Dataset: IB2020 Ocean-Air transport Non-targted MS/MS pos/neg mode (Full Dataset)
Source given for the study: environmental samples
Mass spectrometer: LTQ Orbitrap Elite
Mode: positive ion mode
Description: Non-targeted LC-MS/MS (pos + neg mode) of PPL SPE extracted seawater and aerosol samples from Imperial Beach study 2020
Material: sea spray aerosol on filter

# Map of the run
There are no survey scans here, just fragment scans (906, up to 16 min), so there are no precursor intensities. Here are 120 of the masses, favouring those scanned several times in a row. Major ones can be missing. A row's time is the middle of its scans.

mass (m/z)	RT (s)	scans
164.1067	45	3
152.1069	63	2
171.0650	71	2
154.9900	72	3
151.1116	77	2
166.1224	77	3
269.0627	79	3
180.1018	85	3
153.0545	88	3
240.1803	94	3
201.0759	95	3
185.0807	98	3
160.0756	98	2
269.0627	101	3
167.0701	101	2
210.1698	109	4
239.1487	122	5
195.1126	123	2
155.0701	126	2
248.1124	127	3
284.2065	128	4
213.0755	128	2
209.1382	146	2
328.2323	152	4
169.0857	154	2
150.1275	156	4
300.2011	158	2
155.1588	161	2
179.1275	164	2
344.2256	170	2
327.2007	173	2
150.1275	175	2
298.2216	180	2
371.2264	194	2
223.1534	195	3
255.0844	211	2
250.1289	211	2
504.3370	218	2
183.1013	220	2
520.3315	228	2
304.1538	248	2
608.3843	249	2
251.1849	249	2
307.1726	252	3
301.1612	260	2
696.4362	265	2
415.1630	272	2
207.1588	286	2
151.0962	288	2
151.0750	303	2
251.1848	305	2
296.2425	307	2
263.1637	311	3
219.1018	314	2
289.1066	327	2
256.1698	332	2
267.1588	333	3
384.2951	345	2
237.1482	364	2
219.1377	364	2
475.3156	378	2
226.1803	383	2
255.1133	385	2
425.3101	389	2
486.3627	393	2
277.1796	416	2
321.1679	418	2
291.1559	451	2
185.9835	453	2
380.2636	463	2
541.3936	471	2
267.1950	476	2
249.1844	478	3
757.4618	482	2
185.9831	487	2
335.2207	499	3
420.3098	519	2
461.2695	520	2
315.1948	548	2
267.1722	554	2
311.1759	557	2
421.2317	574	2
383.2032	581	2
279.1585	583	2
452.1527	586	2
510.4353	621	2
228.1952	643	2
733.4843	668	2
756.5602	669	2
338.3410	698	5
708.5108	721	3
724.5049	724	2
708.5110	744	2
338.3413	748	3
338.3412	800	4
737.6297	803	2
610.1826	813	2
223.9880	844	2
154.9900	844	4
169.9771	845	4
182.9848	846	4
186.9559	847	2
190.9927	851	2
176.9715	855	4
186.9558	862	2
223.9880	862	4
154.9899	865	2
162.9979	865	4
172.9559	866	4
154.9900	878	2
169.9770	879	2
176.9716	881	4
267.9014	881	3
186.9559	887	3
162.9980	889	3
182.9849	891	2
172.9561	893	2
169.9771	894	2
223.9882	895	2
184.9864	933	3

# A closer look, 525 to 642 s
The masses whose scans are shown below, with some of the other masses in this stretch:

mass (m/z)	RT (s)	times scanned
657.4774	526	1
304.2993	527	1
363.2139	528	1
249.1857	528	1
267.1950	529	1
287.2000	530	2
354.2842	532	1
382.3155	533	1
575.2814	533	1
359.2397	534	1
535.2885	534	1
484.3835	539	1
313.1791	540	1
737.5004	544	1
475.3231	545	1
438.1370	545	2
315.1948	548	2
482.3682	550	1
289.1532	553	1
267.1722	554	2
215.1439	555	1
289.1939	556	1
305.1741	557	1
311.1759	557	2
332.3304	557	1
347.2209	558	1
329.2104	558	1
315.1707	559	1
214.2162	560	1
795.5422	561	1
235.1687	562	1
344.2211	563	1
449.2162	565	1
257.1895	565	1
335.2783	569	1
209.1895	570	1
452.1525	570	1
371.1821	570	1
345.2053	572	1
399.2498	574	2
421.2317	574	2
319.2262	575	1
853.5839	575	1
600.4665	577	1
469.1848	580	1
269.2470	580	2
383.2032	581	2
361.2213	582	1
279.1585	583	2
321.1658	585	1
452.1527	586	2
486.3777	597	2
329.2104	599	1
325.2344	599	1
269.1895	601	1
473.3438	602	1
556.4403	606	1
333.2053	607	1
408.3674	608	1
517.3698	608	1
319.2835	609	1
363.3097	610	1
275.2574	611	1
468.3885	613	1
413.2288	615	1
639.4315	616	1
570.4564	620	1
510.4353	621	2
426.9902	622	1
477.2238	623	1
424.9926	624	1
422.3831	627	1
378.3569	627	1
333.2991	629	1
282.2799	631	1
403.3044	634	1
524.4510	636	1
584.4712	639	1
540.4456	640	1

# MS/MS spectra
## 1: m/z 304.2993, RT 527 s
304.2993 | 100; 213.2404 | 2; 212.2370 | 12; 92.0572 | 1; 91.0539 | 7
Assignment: Fragments: 212.2370 C14H30N+, 91.0539 C7H7+. Benzododecinium, CCCCCCCCCCCC[N+](C)(C)Cc1ccccc1 or a close isomer (C21H38N, [M]+). (p = 0.97) Likely class: Benzene and substituted derivatives.

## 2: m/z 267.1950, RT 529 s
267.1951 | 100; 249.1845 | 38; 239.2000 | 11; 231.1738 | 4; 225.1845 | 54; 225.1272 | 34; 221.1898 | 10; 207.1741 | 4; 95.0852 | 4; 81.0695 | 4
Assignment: Fragments: 249.1845 C16H25O2+, 239.2000 C15H27O2+, 225.1845 C14H25O2+. The ion is C16H27O3+. (p = 0.97)

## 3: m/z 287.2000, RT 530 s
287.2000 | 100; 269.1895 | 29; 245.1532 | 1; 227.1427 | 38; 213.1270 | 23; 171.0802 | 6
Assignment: C19H27O2+; most likely C19H26O2 as [M+H]+. No structure assigned. (p = 0.93). Likely class: Prenol lipids.
Candidates for C19H26O2 [M+H]+, with the chance of each:
- 40% 19-Nor-4-hydroxyabieta-8,11,13-trien-7-one, CC(C)c1ccc2c(c1)C(=O)CC1C(C)(O)CCCC21C
- 10% 1,12-dihydroxy-20-norabieta-5(10),8,11,13-tetraene, CC(C)c1cc2c(cc1O)C1=C(CC2)C(C)(C)CCC1O
- 6% COc1cc2c(cc1C(C)C)C=C1C(C)(O)CCCC12C
- 44% none of these

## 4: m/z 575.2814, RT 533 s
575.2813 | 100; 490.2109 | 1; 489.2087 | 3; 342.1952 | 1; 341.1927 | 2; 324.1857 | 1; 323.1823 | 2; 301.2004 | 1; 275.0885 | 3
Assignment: Assigned ions: 489.2087 C24H34NaO9+, 275.0885 C13H16NaO5+. C29H44NaO10+; most likely C29H44O10 as [M+Na]+. No structure assigned. (p = 0.89)

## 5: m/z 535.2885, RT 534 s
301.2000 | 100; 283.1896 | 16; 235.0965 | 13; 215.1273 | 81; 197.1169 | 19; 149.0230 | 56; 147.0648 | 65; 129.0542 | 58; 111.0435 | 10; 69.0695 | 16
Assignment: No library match. Tentative formulas, best first: C29H43O9+, score 0.76. Fragments with one fitting formula: 147.0648 C6H11O4+, 129.0542 C6H9O3+, 111.0435 C6H7O2+, 69.0695 C5H9+.

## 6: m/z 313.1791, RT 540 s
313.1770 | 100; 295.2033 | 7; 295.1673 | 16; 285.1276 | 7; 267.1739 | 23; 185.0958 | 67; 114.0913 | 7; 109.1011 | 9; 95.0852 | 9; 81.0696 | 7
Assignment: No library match. Formula: undetermined. Neutral losses: CH2O2 to 267.1739. Fragments with one fitting formula: 114.0913 C6H12NO+, 109.1011 C8H13+, 95.0852 C7H11+, 81.0696 C6H9+.

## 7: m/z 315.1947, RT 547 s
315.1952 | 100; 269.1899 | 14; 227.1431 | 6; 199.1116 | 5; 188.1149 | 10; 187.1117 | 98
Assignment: Neutral formula C20H26O3 ([M+H]+); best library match 1,4a-dimethyl-9-oxo-7-propan-2-yl-3,4,10,10a-tetrahydro-2H-phenanthrene-1-carboxylic acid, SMILES C1CCC2(C)c3ccc(C(C)C)cc3C(=O)CC2C1(C)C(=O)O. Compound class: Lipids and lipid-like molecules > Prenol lipids.

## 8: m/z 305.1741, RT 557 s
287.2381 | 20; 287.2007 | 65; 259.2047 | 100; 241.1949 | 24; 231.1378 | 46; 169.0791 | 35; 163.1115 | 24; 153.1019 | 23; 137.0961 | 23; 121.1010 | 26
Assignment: Best ion formula, uncertain: C18H25O4+.

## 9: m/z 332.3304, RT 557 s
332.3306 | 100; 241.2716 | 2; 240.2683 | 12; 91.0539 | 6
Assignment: Benzyl-dimethyl-tetradecylammonium, CCCCCCCCCCCCCC[N+](C)(C)Cc1ccccc1 or a close isomer (C23H42N, [M]+). (p = 0.97) Likely class: Benzene and substituted derivatives.

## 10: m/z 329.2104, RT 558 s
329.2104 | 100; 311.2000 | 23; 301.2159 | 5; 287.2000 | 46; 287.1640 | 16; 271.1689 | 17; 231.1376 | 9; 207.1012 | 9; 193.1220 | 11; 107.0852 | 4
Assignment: The ion is C21H29O3+. (p = 0.99)

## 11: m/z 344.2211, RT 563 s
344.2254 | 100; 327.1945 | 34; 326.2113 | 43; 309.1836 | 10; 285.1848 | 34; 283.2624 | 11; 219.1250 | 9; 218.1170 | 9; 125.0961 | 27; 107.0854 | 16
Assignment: C21H30NO3+; most likely C21H29NO3 as [M+H]+. No structure assigned. (p = 0.73)

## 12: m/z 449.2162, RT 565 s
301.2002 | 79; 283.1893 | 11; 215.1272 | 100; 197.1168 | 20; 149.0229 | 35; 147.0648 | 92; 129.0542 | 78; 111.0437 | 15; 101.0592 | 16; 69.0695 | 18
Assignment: Best ion formula, uncertain: C24H33O8+. (p = 0.83)

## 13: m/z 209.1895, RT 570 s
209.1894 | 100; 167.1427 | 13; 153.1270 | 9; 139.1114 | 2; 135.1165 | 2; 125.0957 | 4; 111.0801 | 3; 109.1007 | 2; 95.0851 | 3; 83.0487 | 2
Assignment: Assigned ions: 167.1427 C11H19O+, 153.1270 C10H17O+, 125.0957 C8H13O+, 111.0801 C7H11O+, 95.0851 C7H11+, 83.0487 C5H7O+. The ion is C14H25O+. (p = 1.00)

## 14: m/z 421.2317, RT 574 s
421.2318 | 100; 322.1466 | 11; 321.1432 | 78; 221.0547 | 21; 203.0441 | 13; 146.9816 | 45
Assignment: C18H39NaO7P+; most likely C18H39O7P as [M+Na]+. No structure assigned. (p = 1.00). Likely class: Organic phosphoric acids and derivatives.
Candidates for C18H39O7P [M+Na]+, with the chance of each:
- 17% Tri(butoxyethyl)phosphate, CCCCOCCOP(=O)(OCCOCCCC)OCCOCCCC
- 83% none of these

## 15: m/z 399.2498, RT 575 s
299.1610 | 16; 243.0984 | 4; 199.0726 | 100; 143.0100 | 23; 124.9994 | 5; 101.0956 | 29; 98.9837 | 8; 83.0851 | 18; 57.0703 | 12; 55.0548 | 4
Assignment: Elutes with scan 14, and together they fit one molecule, C18H39O7P, as [M+Na]+ there and [M+H]+ here. [M+H]+ of Tri(butoxyethyl)phosphate (C18H39O7P); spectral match. CCCCOCCOP(=O)(OCCOCCCC)OCCOCCCC. (Organic acids and derivatives / Organic phosphoric acids and derivatives)

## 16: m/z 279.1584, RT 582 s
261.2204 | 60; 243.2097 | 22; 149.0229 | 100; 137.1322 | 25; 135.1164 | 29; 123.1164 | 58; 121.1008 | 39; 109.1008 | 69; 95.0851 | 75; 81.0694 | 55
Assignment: Assigned ions: 149.0229 C8H5O3+, 123.1164 C9H15+, 121.1008 C9H13+, 109.1008 C8H13+, 95.0851 C7H11+, 81.0694 C6H9+. C16H23O4+; most likely C16H22O4 as [M+H]+. No structure assigned. (p = 1.00).
Candidates for C16H22O4 [M+H]+, with the chance of each:
- 20% Dibutyl phthalate, CCCCOC(=O)c1ccccc1C(=O)OCCCC
- 3% Diisobutyl phthalate, CC(C)COC(=O)c1ccccc1C(=O)OCC(C)C
- 3% MEHP, CCCCC(CC)COC(=O)c1ccccc1C(=O)O
- 74% none of these

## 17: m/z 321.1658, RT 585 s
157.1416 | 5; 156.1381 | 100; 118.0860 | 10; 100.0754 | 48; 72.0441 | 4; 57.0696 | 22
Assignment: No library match. Tentative formulas, best first: C13H25N2O7+, score 0.25; C14H29N2O2S2+, score 0.16. Neutral losses: C8H13NO5 to 118.0860. Fragments with one fitting formula: 156.1381 C9H18NO+, 118.0860 C5H12NO2+, 100.0754 C5H10NO+, 57.0696 C4H9+.

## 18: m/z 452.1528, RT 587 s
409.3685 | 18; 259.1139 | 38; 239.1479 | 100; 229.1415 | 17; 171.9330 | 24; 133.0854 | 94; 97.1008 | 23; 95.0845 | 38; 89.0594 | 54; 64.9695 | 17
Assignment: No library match. Formula: undetermined. Fragments with one fitting formula: 133.0854 C6H13O3+, 97.1008 C7H13+, 89.0594 C4H9O2+.

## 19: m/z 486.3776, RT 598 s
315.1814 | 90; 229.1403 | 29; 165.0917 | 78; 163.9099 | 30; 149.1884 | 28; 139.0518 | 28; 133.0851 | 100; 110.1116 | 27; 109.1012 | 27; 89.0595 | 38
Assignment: Best ion formula, uncertain: C27H52NO6+.

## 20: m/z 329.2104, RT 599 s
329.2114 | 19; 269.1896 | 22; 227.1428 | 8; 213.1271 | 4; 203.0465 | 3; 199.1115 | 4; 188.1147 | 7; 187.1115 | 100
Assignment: The ion is C21H29O3+. (p = 1.00) Likely class: Prenol lipids.

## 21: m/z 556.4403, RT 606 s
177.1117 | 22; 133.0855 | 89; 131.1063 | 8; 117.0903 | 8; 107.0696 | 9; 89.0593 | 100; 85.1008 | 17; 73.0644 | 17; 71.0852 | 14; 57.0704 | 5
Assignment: Tentatively Octaethylene glycol monododecyl ether, CCCCCCCCCCCCOCCOCCOCCOCCOCCOCCOCCOCCO or a related isomer (C28H58O9, [M+NH4]+). (p = 0.55) Likely class: Organooxygen compounds.

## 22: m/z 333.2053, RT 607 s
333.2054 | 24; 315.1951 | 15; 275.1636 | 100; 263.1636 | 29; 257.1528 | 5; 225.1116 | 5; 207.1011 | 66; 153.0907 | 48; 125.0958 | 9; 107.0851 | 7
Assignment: The ion is C20H29O4+. (p = 1.00) Likely class: Benzopyrans.

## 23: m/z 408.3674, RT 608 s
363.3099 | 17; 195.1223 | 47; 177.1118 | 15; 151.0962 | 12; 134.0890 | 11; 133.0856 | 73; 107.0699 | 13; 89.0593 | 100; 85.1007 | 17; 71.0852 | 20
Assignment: Tentatively 2-[2-[2-(2-tetradecoxyethoxy)ethoxy]ethoxy]ethanol, CCCCCCCCCCCCCCOCCOCCOCCOCCO or a related isomer (C22H46O5, [M+NH4]+). (p = 0.65) Likely class: Organooxygen compounds.

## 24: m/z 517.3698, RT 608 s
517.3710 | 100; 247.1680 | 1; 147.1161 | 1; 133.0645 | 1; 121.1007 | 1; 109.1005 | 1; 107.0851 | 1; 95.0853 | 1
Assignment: C26H54NaO8+; most likely C26H54O8 as [M+Na]+. No structure assigned. (p = 0.92) Likely class: Organooxygen compounds. This ion alone may not settle the call.

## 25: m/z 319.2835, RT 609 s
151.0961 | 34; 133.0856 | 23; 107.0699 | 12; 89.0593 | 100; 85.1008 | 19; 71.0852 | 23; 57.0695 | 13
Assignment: Triethylene Glycol Monododecyl Ether, C18H38O4, [M+H]+, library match (level 2). SMILES CCCCCCCCCCCCOCCOCCOCCO Branching and double-bond position are not determined by this spectrum.

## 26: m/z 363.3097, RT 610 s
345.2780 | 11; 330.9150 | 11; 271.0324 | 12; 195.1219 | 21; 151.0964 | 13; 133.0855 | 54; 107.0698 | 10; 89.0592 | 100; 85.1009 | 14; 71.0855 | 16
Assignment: The ion is C20H43O5+. (p = 0.99) Likely class: Organooxygen compounds.

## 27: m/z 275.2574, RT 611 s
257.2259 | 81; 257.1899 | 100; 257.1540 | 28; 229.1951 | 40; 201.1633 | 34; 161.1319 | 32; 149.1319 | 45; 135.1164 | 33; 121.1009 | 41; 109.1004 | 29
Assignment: The ion is C16H35O3+. This scan alone may not settle the call.

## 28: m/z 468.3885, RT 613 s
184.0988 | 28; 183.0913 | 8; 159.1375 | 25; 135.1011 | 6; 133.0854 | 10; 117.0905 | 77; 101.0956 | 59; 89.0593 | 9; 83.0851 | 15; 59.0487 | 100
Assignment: Fragments: 159.1375 C9H19O2+, 135.1011 C6H15O3+, 117.0905 C6H13O2+, 101.0956 C6H13O+, 83.0851 C6H11+, 59.0487 C3H7O+. C24H54NO7+; most likely C24H50O7 as [M+NH4]+. No structure assigned. (p = 0.88) Likely class: Organooxygen compounds.

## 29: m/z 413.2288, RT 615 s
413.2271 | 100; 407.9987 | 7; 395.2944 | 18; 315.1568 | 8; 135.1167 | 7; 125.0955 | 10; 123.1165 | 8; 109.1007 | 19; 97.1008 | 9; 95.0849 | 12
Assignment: Peaks explained: 109.1007 C8H13+, 95.0849 C7H11+. Best ion formula, uncertain: C23H34NaO5+. (p = 0.58)

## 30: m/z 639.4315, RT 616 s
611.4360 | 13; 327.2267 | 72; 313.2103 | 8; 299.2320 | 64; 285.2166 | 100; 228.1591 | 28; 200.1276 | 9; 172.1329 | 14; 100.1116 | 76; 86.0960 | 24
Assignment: C33H59N4O8+; most likely C33H58N4O8 as [M+H]+. No structure assigned. (p = 0.97) Likely class: Peptidomimetics.

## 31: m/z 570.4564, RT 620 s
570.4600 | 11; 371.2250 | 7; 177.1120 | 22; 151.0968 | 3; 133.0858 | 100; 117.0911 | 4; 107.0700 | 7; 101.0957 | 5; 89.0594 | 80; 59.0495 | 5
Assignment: Assigned ions: 133.0858 C6H13O3+, 89.0594 C4H9O2+. C29H64NO9+; most likely C29H60O9 as [M+NH4]+. No structure assigned. (p = 0.93). Likely class: Organooxygen compounds.
Candidates for C29H60O9 [M+NH4]+, with the chance of each:
- 26% CCCCCCCCCCCC(C)OCCOCCOCCOCCOCCOCCOCCOCCO
- 14% CCCCCCCCCCCCCOCCOCCOCCOCCOCCOCCOCCOCCO
- 4% CCCCCCCCCCC(CC)OCCOCCOCCOCCOCCOCCOCCOCCO (in silico)
- 3% CCCCCCC(CCCCCC)OCCOCCOCCOCCOCCOCCOCCOCCO (in silico)
- 53% none of these

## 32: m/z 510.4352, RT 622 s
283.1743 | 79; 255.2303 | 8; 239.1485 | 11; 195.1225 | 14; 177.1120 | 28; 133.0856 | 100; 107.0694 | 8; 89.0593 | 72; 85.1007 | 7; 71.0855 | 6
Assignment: Peaks explained: 283.1743 C12H27O7+, 255.2303 C16H31O2+, 239.1485 C10H23O6+, 195.1225 C8H19O5+, 107.0694 C4H11O3+, 85.1007 C6H13+. Tentatively CCCCCCCCCCCCCCCOCCOCCOCCOCCOCCOCCO or a related isomer (C27H56O7, [M+NH4]+). (p = 0.50). Likely class: Organooxygen compounds.
Candidates for C27H56O7 [M+NH4]+, with the chance of each:
- 32% CCCCCCCCCCCCCCCOCCOCCOCCOCCOCCOCCO
- 68% none of these

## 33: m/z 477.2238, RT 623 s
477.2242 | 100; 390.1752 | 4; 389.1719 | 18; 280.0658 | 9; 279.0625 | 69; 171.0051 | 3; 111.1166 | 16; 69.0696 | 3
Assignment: Tentatively CC(C)C(=O)OCC(C)(C)C(OC(=O)c1ccccc1C(=O)OCc1ccccc1)C(C)C or a related isomer (C27H34O6, [M+Na]+). (p = 0.56) Likely class: Benzene and substituted derivatives.

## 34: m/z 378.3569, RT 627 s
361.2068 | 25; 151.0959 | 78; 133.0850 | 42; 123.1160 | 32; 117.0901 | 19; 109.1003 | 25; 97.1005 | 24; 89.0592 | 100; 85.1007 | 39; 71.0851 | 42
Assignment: Assigned ions: 151.0959 C6H15O4+, 85.1007 C6H13+, 71.0851 C5H11+. C21H48NO4+; most likely C21H44O4 as [M+NH4]+. No structure assigned. (p = 0.74). Likely class: Organooxygen compounds.
Candidates for C21H44O4 [M+NH4]+, with the chance of each:
- 46% 2-[2-(2-pentadecoxyethoxy)ethoxy]ethanol, CCCCCCCCCCCCCCCOCCOCCOCCO
- 54% none of these

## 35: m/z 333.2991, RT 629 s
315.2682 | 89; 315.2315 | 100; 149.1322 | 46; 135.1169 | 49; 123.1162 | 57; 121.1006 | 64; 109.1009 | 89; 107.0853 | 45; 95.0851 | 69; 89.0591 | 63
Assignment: C19H41O4+; most likely C19H40O4 as [M+H]+. No structure assigned. This scan alone may not settle the call. (p = 0.88).
Candidates for C19H40O4 [M+H]+, with the chance of each:
- 21% 2-[2-(2-tridecoxyethoxy)ethoxy]ethanol, CCCCCCCCCCCCCOCCOCCOCCO
- 79% none of these

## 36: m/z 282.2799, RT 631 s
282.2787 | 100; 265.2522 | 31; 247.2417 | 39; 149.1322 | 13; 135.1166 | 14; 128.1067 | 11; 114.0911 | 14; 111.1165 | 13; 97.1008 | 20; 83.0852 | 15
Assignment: Tentatively the lipid FA 18:1 amide (C18H35NO, [M+H]+). (p = 0.51)

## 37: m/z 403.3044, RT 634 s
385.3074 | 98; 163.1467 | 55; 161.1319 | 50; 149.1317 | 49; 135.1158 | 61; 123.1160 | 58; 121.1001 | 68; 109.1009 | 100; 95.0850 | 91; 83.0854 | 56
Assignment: Best ion formula, uncertain: C22H43O6+. (p = 0.55)

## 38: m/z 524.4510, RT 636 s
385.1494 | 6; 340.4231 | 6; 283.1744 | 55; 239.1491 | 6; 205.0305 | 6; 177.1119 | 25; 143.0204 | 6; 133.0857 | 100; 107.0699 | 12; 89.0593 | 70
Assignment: Fragments: 283.1744 C12H27O7+, 239.1491 C10H23O6+, 107.0699 C4H11O3+. C28H62NO7+; most likely C28H58O7 as [M+NH4]+. No structure assigned. (p = 0.92).
Candidates for C28H58O7 [M+NH4]+, with the chance of each:
- 27% CCCCCCCCCCCCCCCCOCCOCCOCCOCCOCCOCCO
- 4% CCCCCCCCCCCCCCC(C)OCCOCCOCCOCCOCCOCCO (in silico)
- 69% none of these

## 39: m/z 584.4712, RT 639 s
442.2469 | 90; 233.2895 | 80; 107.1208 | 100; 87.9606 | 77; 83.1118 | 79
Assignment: The ion is C30H66NO9+. This scan alone may not settle the call.

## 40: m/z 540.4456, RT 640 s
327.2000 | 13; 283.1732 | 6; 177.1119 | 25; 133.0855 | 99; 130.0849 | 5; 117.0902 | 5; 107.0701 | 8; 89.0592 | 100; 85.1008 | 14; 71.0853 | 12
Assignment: Assigned product ions: 327.2000 C14H31O8+, 85.1008 C6H13+. Tentatively CCCCCCCCCCCCCCOCCOCCOCCOCCOCCOCCOCCO or a related isomer (C28H58O8, [M+NH4]+). (p = 0.59) Likely class: Organooxygen compounds.

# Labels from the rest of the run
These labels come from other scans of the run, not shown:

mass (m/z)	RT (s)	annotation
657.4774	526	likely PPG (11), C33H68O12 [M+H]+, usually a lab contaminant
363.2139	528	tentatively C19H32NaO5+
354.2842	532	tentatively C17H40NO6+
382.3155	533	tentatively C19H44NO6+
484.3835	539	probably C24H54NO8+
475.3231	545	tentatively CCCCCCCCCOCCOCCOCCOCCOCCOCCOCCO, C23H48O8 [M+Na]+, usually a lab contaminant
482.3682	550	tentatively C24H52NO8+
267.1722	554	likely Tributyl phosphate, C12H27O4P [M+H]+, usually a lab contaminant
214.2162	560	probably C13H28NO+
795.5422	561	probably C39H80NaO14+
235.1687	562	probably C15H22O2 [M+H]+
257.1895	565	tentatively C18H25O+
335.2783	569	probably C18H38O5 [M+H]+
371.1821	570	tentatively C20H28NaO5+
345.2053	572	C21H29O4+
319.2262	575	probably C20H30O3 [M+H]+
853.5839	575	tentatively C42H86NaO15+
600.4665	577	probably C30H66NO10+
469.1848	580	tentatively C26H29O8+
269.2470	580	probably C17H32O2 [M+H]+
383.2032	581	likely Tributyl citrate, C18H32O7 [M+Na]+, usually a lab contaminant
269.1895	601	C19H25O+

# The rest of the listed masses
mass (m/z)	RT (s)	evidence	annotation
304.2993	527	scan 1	Benzododecinium or an isomer, C21H38N [M]+, usually a lab contaminant
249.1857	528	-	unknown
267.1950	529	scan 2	C16H27O3+
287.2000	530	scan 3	probably C19H26O2 [M+H]+
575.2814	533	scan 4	probably C29H44O10 [M+Na]+
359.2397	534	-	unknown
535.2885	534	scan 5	unknown
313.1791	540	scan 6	unknown
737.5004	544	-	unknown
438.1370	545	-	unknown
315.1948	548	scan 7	putatively 1,4a-dimethyl-9-oxo-7-propan-2-yl-3,4,10,10a-tetrahydro-2H-phenanthrene-1-carboxylic acid, C20H26O3 [M+H]+
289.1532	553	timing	probably [M+Na]+ of the molecule that gives 267.1722 (likely Tributyl phosphate), usually a lab contaminant
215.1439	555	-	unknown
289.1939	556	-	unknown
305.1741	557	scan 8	tentatively C18H25O4+
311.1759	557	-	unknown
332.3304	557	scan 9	Benzyl-dimethyl-tetradecylammonium or an isomer, C23H42N [M]+, usually a lab contaminant
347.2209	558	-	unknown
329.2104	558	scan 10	C21H29O3+
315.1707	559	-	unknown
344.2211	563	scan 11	probably C21H29NO3 [M+H]+
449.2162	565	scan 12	tentatively C24H33O8+
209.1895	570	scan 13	C14H25O+
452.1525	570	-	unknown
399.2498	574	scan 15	putatively Tri(butoxyethyl)phosphate, C18H39O7P [M+H]+, usually a lab contaminant
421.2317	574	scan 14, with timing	probably [M+Na]+ of the molecule that gives 399.2498 (putatively Tri(butoxyethyl)phosphate), usually a lab contaminant
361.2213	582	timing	probably [M+H]+ of the molecule that gives 383.2032 (likely Tributyl citrate), usually a lab contaminant
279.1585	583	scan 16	probably C16H22O4 [M+H]+
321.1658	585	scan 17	unknown
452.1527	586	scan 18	unknown
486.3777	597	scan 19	tentatively C27H52NO6+
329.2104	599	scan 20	C21H29O3+
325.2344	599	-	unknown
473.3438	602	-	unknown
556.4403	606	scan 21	tentatively Octaethylene glycol monododecyl ether or an isomer, C28H58O9 [M+NH4]+, usually a lab contaminant
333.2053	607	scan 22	C20H29O4+
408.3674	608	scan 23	tentatively 2-[2-[2-(2-tetradecoxyethoxy)ethoxy]ethoxy]ethanol or an isomer, C22H46O5 [M+NH4]+, usually a lab contaminant
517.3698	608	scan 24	probably C26H54O8 [M+Na]+
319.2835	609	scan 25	putatively Triethylene Glycol Monododecyl Ether or an isomer, C18H38O4 [M+H]+, usually a lab contaminant
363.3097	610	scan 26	C20H43O5+
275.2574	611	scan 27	probably C16H35O3+
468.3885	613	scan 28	probably C24H50O7 [M+NH4]+
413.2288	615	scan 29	tentatively C23H34NaO5+
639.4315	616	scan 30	probably C33H58N4O8 [M+H]+
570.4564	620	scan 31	probably C29H60O9 [M+NH4]+
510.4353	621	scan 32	tentatively CCCCCCCCCCCCCCCOCCOCCOCCOCCOCCOCCO or an isomer, C27H56O7 [M+NH4]+, usually a lab contaminant
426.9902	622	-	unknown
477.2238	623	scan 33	tentatively CC(C)C(=O)OCC(C)(C)C(OC(=O)c1ccccc1C(=O)OCc1ccccc1)C(C)C or an isomer, C27H34O6 [M+Na]+, usually a lab contaminant
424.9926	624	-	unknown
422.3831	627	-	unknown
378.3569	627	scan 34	probably C21H44O4 [M+NH4]+
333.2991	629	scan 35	probably C19H40O4 [M+H]+
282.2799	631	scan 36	tentatively FA 18:1 amide, C18H35NO [M+H]+, usually a lab contaminant
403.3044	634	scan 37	tentatively C22H43O6+
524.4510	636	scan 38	probably C28H58O7 [M+NH4]+
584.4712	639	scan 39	probably C30H66NO9+
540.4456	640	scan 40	tentatively CCCCCCCCCCCCCCOCCOCCOCCOCCOCCOCCOCCO or an isomer, C28H58O8 [M+NH4]+, usually a lab contaminant

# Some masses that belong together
- At 554 s, 2 masses probably come from one molecule, likely Tributyl phosphate (C12H27O4P), usually a lab contaminant: 267.1722 [M+H]+ and 289.1532 [M+Na]+.
- At 574 s, 2 masses probably come from one molecule, putatively Tri(butoxyethyl)phosphate (C18H39O7P), usually a lab contaminant: 399.2498 [M+H]+ and 421.2317 [M+Na]+.
- At 581 s, 2 masses probably come from one molecule, likely Tributyl citrate (C18H32O7), usually a lab contaminant: 383.2032 [M+Na]+ and 361.2213 [M+H]+.